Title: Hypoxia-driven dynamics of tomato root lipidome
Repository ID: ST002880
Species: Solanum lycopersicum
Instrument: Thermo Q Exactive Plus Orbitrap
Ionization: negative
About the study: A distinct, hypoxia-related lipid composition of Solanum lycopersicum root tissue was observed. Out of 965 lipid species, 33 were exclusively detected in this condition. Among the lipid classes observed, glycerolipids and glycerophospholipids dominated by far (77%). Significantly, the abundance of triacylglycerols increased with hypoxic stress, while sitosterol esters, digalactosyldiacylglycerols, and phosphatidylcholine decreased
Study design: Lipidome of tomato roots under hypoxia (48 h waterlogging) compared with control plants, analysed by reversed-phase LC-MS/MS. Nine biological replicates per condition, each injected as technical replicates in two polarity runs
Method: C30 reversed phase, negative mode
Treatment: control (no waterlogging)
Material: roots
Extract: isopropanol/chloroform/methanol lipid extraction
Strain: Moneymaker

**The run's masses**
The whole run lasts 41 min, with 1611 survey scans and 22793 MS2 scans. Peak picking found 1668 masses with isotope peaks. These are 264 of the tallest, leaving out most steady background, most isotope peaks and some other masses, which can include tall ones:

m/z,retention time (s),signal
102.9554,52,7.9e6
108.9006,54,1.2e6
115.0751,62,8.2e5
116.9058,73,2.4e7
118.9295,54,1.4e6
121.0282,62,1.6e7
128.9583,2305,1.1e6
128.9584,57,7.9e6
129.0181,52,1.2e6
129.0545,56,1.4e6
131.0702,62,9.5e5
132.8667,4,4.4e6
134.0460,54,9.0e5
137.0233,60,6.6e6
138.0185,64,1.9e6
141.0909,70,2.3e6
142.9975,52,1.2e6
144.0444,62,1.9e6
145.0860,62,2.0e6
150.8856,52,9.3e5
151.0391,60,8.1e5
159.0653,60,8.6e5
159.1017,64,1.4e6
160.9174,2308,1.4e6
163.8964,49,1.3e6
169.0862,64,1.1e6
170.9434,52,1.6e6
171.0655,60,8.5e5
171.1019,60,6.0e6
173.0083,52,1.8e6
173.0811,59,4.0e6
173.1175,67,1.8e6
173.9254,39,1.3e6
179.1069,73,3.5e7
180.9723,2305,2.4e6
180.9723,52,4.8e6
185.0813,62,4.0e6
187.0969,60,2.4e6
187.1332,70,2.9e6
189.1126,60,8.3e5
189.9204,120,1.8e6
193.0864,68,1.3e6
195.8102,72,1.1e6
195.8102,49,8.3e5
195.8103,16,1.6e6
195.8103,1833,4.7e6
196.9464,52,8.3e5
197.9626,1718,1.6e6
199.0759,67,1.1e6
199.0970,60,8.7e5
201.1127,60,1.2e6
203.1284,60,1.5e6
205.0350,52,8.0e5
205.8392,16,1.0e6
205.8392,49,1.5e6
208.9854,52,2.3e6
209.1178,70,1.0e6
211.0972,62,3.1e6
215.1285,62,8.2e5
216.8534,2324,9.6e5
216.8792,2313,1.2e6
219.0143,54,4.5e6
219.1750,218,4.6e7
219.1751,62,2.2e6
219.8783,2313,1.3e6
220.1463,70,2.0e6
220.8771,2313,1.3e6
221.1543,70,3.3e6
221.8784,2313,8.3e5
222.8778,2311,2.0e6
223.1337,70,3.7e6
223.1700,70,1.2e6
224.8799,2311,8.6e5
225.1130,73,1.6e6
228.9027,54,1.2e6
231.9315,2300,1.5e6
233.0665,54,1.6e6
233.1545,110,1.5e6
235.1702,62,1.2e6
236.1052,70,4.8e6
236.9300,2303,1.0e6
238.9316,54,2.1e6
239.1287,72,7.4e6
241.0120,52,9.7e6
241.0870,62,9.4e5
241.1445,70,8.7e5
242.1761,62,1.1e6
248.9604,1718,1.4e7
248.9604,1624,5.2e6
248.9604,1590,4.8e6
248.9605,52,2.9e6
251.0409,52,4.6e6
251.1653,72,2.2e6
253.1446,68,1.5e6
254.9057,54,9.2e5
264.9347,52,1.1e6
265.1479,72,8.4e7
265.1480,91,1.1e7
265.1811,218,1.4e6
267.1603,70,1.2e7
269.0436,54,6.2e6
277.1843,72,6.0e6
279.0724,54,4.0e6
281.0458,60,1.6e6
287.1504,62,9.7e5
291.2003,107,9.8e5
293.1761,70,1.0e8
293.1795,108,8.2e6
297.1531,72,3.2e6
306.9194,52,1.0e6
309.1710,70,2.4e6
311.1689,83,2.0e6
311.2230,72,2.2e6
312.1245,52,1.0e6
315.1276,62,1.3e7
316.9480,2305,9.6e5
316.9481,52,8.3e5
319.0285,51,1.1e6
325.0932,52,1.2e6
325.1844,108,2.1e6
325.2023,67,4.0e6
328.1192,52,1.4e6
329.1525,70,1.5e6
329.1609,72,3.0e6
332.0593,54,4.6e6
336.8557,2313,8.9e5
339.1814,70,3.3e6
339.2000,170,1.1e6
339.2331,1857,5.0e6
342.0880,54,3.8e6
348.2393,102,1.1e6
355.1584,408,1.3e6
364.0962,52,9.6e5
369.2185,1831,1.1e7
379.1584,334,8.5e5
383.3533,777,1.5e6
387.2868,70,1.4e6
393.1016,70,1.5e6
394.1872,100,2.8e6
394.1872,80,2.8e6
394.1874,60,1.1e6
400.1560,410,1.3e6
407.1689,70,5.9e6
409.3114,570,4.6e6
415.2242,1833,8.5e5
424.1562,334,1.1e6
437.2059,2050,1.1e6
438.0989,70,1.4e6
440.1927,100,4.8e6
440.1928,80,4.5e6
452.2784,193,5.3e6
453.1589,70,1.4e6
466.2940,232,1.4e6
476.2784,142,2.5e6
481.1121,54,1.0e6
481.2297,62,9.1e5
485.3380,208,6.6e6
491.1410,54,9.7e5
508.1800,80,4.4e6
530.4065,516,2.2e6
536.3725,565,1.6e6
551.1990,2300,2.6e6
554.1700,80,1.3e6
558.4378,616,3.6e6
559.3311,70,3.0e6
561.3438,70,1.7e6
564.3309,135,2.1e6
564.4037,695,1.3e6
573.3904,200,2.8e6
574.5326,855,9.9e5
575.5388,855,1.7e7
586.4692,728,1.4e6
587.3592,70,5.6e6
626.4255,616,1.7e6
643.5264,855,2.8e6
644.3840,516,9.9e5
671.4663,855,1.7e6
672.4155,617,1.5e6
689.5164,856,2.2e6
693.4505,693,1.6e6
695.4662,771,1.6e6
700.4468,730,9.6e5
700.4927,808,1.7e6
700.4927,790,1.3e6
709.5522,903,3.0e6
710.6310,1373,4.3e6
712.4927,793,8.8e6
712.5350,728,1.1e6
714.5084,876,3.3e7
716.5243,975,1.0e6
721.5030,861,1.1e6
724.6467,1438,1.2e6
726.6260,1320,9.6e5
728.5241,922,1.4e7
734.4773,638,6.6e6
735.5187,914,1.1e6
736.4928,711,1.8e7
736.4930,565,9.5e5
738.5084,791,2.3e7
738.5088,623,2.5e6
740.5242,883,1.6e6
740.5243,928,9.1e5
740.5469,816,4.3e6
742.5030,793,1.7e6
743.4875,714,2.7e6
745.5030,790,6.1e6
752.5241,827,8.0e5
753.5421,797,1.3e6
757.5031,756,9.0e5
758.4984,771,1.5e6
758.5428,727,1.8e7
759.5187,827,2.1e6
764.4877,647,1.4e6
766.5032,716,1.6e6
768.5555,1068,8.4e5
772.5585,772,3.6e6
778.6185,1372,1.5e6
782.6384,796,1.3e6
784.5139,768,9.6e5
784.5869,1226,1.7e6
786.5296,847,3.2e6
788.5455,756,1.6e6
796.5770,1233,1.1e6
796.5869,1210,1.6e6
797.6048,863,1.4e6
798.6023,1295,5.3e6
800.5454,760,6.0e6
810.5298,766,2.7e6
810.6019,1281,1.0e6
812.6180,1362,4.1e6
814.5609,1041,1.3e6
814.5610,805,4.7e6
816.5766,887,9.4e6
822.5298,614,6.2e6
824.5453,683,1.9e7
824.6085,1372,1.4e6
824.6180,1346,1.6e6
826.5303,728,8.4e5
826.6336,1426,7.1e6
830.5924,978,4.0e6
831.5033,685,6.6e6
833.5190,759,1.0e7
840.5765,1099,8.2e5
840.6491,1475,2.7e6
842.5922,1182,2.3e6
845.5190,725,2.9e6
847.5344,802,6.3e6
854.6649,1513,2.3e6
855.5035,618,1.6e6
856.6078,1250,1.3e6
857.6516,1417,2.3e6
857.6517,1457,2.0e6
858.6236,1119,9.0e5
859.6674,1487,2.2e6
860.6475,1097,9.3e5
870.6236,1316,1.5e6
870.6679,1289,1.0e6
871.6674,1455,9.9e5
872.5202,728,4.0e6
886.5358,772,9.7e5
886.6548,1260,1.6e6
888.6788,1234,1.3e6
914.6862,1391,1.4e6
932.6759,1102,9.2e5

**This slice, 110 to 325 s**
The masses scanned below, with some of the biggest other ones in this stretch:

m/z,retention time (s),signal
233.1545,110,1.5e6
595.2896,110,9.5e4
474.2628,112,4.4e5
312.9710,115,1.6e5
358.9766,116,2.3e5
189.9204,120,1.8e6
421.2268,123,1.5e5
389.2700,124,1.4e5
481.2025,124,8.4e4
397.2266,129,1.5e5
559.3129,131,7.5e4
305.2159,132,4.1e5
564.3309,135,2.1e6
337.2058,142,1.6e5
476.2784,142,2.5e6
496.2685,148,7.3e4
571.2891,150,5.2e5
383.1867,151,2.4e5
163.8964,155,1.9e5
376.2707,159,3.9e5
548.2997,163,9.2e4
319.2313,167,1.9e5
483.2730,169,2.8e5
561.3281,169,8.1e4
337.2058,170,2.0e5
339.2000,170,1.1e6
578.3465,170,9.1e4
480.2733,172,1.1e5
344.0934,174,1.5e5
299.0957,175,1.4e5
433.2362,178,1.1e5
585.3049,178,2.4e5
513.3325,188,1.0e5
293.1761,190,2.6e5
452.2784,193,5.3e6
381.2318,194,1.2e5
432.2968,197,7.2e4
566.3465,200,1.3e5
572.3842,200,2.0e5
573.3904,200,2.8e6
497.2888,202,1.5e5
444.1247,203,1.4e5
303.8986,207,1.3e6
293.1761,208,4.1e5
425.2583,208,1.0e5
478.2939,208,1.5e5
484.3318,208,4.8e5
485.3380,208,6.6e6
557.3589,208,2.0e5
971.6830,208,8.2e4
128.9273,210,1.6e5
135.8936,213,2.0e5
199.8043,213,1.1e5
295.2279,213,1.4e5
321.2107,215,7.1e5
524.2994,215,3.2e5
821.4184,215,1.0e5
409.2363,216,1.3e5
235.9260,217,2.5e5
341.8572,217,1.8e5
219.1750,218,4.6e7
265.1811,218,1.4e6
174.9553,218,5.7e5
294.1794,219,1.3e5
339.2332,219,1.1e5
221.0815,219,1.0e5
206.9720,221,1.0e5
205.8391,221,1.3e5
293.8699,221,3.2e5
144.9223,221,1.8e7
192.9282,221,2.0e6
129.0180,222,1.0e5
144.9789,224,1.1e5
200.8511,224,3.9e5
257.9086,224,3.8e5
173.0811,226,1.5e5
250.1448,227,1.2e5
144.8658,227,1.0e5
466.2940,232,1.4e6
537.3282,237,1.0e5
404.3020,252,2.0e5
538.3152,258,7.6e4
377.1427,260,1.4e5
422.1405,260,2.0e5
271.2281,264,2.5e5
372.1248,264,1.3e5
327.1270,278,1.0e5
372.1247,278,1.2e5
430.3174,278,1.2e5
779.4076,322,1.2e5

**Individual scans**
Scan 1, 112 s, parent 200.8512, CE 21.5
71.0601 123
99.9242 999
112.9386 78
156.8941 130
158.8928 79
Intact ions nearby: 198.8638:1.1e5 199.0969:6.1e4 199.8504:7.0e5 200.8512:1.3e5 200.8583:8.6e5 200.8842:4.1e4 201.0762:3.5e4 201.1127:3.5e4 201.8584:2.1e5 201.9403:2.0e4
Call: Likely inorganic or metal-containing ion. A better scan would help confirm this. The spectrum may be mixed.

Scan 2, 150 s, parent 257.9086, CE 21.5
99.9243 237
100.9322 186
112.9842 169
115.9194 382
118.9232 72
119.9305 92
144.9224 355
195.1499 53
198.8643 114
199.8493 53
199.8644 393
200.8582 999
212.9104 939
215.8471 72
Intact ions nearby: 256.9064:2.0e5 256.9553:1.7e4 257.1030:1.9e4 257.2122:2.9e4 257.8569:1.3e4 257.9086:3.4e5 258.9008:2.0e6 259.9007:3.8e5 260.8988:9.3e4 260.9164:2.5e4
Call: Likely inorganic or metal-containing ion.

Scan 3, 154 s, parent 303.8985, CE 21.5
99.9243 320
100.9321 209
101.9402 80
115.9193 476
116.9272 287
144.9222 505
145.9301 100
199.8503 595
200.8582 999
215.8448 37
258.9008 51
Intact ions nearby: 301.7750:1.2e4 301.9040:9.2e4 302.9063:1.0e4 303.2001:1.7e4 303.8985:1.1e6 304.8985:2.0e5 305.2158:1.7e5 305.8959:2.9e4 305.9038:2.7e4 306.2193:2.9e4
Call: Likely inorganic or metal-containing ion.

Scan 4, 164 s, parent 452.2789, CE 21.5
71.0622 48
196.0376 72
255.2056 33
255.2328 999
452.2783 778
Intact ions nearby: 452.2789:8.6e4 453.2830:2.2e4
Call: Level 3: LPE 16:0 | C21H44NO7P | [M-H]-.
Peak formulas, by exact mass:
452.2783 C21H43NO7P- (precursor)
255.2328 C16H31O2-
196.0376 C5H11NO5P-

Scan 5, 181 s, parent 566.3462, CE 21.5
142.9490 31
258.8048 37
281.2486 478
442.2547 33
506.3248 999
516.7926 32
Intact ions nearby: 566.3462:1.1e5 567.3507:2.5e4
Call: lysophosphatidylcholine; LPC 18:1; C26H52NO7P; [M+HCOO]-.
Peak formulas, by exact mass:
506.3248 C25H49NO7P-
281.2486 C18H33O2-

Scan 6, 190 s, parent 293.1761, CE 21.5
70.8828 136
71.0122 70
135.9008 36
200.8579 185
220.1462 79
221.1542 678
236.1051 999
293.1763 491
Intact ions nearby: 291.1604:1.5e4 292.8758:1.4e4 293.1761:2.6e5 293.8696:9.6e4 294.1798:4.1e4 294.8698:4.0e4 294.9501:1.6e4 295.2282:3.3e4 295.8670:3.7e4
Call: Ion C17H25O4-, likely [M-H]- of C17H26O4; structure open.
Chance of each structure for C17H26O4 [M-H]-:
CC(C)(C)C1=CC(O)(CCC(=O)O)C=C(C(C)(C)C)C1=O 36%
CCOC(=O)C1=CC(O)(C(C)(C)C)C(=O)C(C(C)(C)C)=C1 4%
(3,5-ditert-butyl-4-hydroxyphenyl) 3-hydroxypropanoate, CC(C)(C)c1cc(OC(=O)CCO)cc(C(C)(C)C)c1O 4%
other 56%
Peak formulas, by exact mass:
293.1763 C17H25O4- (precursor)
236.1051 C13H16O4-•
221.1542 C14H21O2-

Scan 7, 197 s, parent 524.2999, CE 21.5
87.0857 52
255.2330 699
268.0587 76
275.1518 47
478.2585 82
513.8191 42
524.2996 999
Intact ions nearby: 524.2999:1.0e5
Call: The ion is C24H47NO9P-. Likely class: Glycerophospholipids.
Peak formulas, by exact mass:
524.2996 C24H47NO9P- (precursor)
478.2585 C22H41NO8P-
268.0587 C8H15NO7P-
255.2330 C16H31O2-

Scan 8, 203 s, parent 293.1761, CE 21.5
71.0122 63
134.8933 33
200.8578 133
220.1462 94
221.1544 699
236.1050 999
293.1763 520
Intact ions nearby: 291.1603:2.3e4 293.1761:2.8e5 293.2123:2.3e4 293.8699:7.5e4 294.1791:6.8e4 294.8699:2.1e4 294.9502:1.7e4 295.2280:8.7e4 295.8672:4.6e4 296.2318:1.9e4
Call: Ion C17H25O4-, likely [M-H]- of C17H26O4; structure open.
Chance of each structure for C17H26O4 [M-H]-:
CC(C)(C)C1=CC(O)(CCC(=O)O)C=C(C(C)(C)C)C1=O 37%
CCOC(=O)C1=CC(O)(C(C)(C)C)C(=O)C(C(C)(C)C)=C1 4%
(3,5-ditert-butyl-4-hydroxyphenyl) 3-hydroxypropanoate, CC(C)(C)c1cc(OC(=O)CCO)cc(C(C)(C)C)c1O 4%
other 55%
Peak formulas, by exact mass:
293.1763 C17H25O4- (precursor)
236.1050 C13H16O4-•
221.1544 C14H21O2-

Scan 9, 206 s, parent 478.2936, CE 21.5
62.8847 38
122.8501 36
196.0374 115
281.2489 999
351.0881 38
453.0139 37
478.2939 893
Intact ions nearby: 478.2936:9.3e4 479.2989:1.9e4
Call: Lipid: LPE 18:1 (C23H46NO7P, [M-H]-).
Peak formulas, by exact mass:
478.2939 C23H45NO7P- (precursor)
281.2489 C18H33O2-
196.0374 C5H11NO5P-

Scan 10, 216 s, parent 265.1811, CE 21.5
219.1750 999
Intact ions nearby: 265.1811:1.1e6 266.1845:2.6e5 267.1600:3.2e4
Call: The ion is C16H25O3-.
Peak formulas, by exact mass:
219.1750 C15H23O-

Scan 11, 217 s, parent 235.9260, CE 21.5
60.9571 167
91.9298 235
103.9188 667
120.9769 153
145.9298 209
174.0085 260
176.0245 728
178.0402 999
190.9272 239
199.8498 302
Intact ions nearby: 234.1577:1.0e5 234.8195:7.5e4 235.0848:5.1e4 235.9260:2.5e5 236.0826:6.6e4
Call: Likely inorganic or metal-containing ion.

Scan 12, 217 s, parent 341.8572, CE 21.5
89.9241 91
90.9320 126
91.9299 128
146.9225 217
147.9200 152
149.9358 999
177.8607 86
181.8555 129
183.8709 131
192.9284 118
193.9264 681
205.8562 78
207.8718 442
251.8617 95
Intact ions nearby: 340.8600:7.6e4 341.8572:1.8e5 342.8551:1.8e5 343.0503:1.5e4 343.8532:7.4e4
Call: Likely inorganic or metal-containing ion.

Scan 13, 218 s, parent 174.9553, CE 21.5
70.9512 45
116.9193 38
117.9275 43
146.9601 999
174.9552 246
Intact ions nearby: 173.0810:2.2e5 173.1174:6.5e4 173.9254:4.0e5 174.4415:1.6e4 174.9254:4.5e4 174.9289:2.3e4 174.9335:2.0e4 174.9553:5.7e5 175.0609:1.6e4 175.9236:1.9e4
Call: Likely inorganic or metal-containing ion.

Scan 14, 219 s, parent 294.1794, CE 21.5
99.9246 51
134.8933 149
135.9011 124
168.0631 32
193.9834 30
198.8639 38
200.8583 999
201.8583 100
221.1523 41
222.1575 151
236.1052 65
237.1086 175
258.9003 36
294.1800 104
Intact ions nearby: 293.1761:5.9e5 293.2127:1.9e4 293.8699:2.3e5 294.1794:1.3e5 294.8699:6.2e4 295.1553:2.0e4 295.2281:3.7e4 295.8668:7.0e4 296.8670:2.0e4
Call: The ion is C17H25O4-. The selected precursor is its M+1 isotope peak. The spectrum may be mixed.

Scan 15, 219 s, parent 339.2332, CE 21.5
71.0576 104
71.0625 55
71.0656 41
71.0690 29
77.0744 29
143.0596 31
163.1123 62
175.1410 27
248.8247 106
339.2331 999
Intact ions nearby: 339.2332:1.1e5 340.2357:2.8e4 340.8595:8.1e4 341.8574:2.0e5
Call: Ion formula probably C23H31O2-.

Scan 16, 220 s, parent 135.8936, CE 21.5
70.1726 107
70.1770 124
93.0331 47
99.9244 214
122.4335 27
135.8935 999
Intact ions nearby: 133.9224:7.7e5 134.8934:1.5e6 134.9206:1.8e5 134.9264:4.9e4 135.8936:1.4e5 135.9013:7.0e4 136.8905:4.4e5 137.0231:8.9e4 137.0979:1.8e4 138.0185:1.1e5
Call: Likely inorganic or metal-containing ion. A better scan would help confirm this.

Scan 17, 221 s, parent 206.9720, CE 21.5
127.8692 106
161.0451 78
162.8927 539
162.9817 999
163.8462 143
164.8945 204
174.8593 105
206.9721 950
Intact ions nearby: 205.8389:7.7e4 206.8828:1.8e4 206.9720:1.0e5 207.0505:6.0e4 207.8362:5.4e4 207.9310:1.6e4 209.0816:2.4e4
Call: Likely inorganic or metal-containing ion.

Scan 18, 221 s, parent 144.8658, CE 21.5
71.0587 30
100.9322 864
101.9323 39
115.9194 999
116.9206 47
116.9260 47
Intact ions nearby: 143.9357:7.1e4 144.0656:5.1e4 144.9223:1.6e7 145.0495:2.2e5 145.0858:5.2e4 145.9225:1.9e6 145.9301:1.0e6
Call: Likely inorganic or metal-containing ion. The spectrum may be mixed.

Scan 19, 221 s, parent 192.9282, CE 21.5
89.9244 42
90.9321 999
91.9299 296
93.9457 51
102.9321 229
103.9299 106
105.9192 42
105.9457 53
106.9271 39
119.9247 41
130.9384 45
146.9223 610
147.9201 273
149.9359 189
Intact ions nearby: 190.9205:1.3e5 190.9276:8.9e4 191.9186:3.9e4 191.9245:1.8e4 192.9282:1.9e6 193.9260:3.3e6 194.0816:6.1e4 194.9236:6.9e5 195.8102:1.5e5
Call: Likely inorganic or metal-containing ion.

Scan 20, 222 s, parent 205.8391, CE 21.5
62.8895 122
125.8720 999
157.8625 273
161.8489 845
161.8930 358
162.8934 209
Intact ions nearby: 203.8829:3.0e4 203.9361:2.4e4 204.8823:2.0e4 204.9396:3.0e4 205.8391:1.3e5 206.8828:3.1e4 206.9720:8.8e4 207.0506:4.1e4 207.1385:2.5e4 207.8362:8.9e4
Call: Likely inorganic or metal-containing ion.

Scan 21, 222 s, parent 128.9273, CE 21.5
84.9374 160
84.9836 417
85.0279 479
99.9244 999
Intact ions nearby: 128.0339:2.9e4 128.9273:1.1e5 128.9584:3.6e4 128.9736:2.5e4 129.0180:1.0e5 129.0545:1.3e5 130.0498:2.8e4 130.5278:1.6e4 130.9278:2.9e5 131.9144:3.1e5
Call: Likely inorganic or metal-containing ion. The spectrum may be mixed.

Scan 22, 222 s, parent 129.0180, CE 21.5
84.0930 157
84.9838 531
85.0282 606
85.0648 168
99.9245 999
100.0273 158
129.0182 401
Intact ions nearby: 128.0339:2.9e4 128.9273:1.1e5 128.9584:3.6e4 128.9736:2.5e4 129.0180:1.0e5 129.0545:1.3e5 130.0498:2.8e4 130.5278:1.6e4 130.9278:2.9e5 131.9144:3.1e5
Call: Likely inorganic or metal-containing ion. A better scan would help confirm this. The spectrum may be mixed.

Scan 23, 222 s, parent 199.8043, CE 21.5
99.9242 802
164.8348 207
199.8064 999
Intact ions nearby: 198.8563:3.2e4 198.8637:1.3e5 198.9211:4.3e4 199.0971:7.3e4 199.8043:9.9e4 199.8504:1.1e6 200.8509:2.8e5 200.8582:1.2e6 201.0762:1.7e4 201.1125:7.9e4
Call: Likely inorganic or metal-containing ion. A better scan would help confirm this. The spectrum may be mixed.

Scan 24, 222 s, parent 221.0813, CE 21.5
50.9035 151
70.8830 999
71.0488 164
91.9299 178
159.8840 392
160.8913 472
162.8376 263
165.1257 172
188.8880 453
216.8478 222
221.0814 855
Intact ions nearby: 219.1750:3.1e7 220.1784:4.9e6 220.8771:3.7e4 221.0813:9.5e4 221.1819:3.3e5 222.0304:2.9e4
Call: Ion formula probably C12H13O4-. A better scan would help confirm this. The spectrum may be mixed.

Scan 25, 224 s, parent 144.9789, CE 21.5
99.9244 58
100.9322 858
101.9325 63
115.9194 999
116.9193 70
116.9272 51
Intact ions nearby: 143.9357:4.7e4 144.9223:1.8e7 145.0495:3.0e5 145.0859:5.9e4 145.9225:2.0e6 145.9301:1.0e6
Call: Likely inorganic or metal-containing ion. The spectrum may be mixed.

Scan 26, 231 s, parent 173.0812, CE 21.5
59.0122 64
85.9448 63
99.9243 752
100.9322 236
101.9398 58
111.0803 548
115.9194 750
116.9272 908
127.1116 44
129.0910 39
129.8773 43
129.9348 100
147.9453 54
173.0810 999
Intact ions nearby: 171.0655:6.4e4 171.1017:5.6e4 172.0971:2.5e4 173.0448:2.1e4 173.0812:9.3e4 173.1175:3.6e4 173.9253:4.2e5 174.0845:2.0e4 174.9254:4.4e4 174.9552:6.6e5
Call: Likely inorganic or metal-containing ion.

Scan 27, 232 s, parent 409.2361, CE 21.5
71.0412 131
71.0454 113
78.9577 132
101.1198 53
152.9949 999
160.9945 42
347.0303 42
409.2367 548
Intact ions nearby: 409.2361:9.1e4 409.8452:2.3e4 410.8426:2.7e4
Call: A weak lead: LPA 16:0, C19H39O7P, [M-H]-.
Peak formulas, by exact mass:
409.2367 C19H38O7P- (precursor)
152.9949 C3H6O5P-

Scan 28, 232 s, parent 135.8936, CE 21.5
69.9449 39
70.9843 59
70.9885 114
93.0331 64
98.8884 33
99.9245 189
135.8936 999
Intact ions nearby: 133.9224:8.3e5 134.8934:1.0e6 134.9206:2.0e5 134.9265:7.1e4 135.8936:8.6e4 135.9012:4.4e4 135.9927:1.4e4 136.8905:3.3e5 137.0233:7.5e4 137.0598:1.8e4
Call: Likely inorganic or metal-containing ion. A better scan would help confirm this.

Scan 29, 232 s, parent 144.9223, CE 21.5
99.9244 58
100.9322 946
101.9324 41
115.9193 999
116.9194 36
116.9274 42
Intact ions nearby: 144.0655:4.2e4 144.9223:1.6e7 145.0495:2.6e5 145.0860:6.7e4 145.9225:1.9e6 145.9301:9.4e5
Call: Likely inorganic or metal-containing ion.

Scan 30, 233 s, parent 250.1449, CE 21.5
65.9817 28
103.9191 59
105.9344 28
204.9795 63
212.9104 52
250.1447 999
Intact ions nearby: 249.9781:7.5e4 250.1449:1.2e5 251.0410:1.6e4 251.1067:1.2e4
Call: Likely inorganic or metal-containing ion. A better scan would help confirm this.

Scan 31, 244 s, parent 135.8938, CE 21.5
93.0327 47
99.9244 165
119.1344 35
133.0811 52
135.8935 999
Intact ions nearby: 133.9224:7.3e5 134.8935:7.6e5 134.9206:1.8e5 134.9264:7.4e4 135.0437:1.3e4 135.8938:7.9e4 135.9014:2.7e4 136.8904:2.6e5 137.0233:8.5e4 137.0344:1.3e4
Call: Likely inorganic or metal-containing ion. A better scan would help confirm this.

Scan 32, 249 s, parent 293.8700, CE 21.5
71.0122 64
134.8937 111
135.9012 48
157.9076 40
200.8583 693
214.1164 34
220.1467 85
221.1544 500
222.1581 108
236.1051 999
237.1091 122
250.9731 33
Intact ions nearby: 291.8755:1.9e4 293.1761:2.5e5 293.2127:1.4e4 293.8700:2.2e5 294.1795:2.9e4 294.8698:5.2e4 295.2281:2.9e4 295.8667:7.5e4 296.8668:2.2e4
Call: Likely inorganic or metal-containing ion. The spectrum may be mixed.

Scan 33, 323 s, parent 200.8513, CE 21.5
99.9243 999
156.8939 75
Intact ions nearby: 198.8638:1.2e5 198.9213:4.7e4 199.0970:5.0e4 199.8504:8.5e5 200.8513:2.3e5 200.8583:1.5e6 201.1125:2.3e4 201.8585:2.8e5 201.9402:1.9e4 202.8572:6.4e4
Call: Likely inorganic or metal-containing ion. A better scan would help confirm this. The spectrum may be mixed.

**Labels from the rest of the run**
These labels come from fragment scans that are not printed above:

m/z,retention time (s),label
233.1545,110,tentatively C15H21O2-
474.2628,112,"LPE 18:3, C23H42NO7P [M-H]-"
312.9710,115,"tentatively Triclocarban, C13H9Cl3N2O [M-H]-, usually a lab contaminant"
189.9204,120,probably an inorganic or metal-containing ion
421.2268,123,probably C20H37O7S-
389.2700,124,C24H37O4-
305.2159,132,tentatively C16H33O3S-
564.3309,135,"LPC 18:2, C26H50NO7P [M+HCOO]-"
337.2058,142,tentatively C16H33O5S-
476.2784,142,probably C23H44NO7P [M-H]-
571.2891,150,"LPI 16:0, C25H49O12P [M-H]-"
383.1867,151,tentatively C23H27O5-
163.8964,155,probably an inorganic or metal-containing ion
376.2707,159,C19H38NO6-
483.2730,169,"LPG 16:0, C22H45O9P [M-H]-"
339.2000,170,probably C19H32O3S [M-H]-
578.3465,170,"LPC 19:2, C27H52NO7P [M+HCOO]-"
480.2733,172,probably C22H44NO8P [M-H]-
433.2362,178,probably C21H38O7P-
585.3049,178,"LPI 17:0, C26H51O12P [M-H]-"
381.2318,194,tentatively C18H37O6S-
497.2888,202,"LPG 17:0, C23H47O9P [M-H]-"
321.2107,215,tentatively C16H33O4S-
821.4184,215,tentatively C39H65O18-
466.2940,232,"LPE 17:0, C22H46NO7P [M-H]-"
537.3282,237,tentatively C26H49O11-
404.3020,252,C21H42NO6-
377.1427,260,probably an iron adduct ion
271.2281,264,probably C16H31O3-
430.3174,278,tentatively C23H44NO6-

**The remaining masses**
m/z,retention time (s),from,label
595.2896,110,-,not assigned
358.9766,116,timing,"probably [M+HCOO]- of the molecule that gives 312.9710 (tentatively Triclocarban), usually a lab contaminant"
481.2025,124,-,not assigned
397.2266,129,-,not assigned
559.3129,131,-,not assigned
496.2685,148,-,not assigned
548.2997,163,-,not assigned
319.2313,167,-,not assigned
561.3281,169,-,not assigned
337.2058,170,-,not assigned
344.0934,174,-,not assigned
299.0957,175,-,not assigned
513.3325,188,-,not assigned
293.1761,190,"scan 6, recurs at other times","probably C17H26O4 [M-H]- (perhaps background, or a peak's tail)"
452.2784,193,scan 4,"LPE 16:0, C21H44NO7P [M-H]-"
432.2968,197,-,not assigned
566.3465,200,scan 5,"LPC 18:1, C26H52NO7P [M+HCOO]-"
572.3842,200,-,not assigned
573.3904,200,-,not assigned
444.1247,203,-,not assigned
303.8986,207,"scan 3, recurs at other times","probably an inorganic or metal-containing ion (perhaps background, or a peak's tail)"
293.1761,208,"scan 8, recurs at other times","probably C17H26O4 [M-H]- (perhaps background, or a peak's tail)"
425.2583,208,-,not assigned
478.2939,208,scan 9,"LPE 18:1, C23H46NO7P [M-H]-"
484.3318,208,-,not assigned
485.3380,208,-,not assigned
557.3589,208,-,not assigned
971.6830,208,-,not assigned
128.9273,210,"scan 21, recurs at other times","probably an inorganic or metal-containing ion (perhaps background, or a peak's tail)"
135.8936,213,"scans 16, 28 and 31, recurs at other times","probably an inorganic or metal-containing ion (perhaps background, or a peak's tail)"
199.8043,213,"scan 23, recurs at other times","probably an inorganic or metal-containing ion (perhaps background, or a peak's tail)"
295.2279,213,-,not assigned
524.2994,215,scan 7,C24H47NO9P-
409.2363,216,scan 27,"tentatively LPA 16:0, C19H39O7P [M-H]-"
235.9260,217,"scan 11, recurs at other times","probably an inorganic or metal-containing ion (perhaps background, or a peak's tail)"
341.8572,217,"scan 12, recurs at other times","probably an inorganic or metal-containing ion (perhaps background, or a peak's tail)"
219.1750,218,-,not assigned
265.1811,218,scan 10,C16H25O3-
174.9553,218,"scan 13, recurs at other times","probably an inorganic or metal-containing ion (perhaps background, or a peak's tail)"
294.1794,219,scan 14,perhaps an isotope peak of C17H25O4-
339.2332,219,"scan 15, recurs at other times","tentatively C23H31O2- (perhaps background, or a peak's tail)"
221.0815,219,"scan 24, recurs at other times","tentatively C12H13O4- (the spectrum may be mixed) (perhaps background, or a peak's tail)"
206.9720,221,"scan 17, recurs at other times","probably an inorganic or metal-containing ion (perhaps background, or a peak's tail)"
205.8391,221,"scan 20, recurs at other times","probably an inorganic or metal-containing ion (perhaps background, or a peak's tail)"
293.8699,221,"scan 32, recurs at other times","probably an inorganic or metal-containing ion (perhaps background, or a peak's tail)"
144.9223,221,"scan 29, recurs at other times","probably an inorganic or metal-containing ion (perhaps background, or a peak's tail)"
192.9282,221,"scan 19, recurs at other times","probably an inorganic or metal-containing ion (perhaps background, or a peak's tail)"
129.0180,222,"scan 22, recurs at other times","probably an inorganic or metal-containing ion (perhaps background, or a peak's tail)"
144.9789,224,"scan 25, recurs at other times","probably an inorganic or metal-containing ion (perhaps background, or a peak's tail)"
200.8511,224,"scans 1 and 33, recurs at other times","probably an inorganic or metal-containing ion (perhaps background, or a peak's tail)"
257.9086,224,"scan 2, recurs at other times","probably an inorganic or metal-containing ion (perhaps background, or a peak's tail)"
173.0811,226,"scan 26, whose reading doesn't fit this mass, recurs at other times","not assigned (perhaps background, or a peak's tail)"
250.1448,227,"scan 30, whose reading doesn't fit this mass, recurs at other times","not assigned (perhaps background, or a peak's tail)"
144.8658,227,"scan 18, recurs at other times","probably an inorganic or metal-containing ion (perhaps background, or a peak's tail)"
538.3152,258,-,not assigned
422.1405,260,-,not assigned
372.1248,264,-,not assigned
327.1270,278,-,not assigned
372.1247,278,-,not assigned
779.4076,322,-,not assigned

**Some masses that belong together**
- At 115 s, 2 masses probably come from one molecule, tentatively Triclocarban (C13H9Cl3N2O), usually a lab contaminant: 312.9710 [M-H]- and 358.9766 [M+HCOO]-.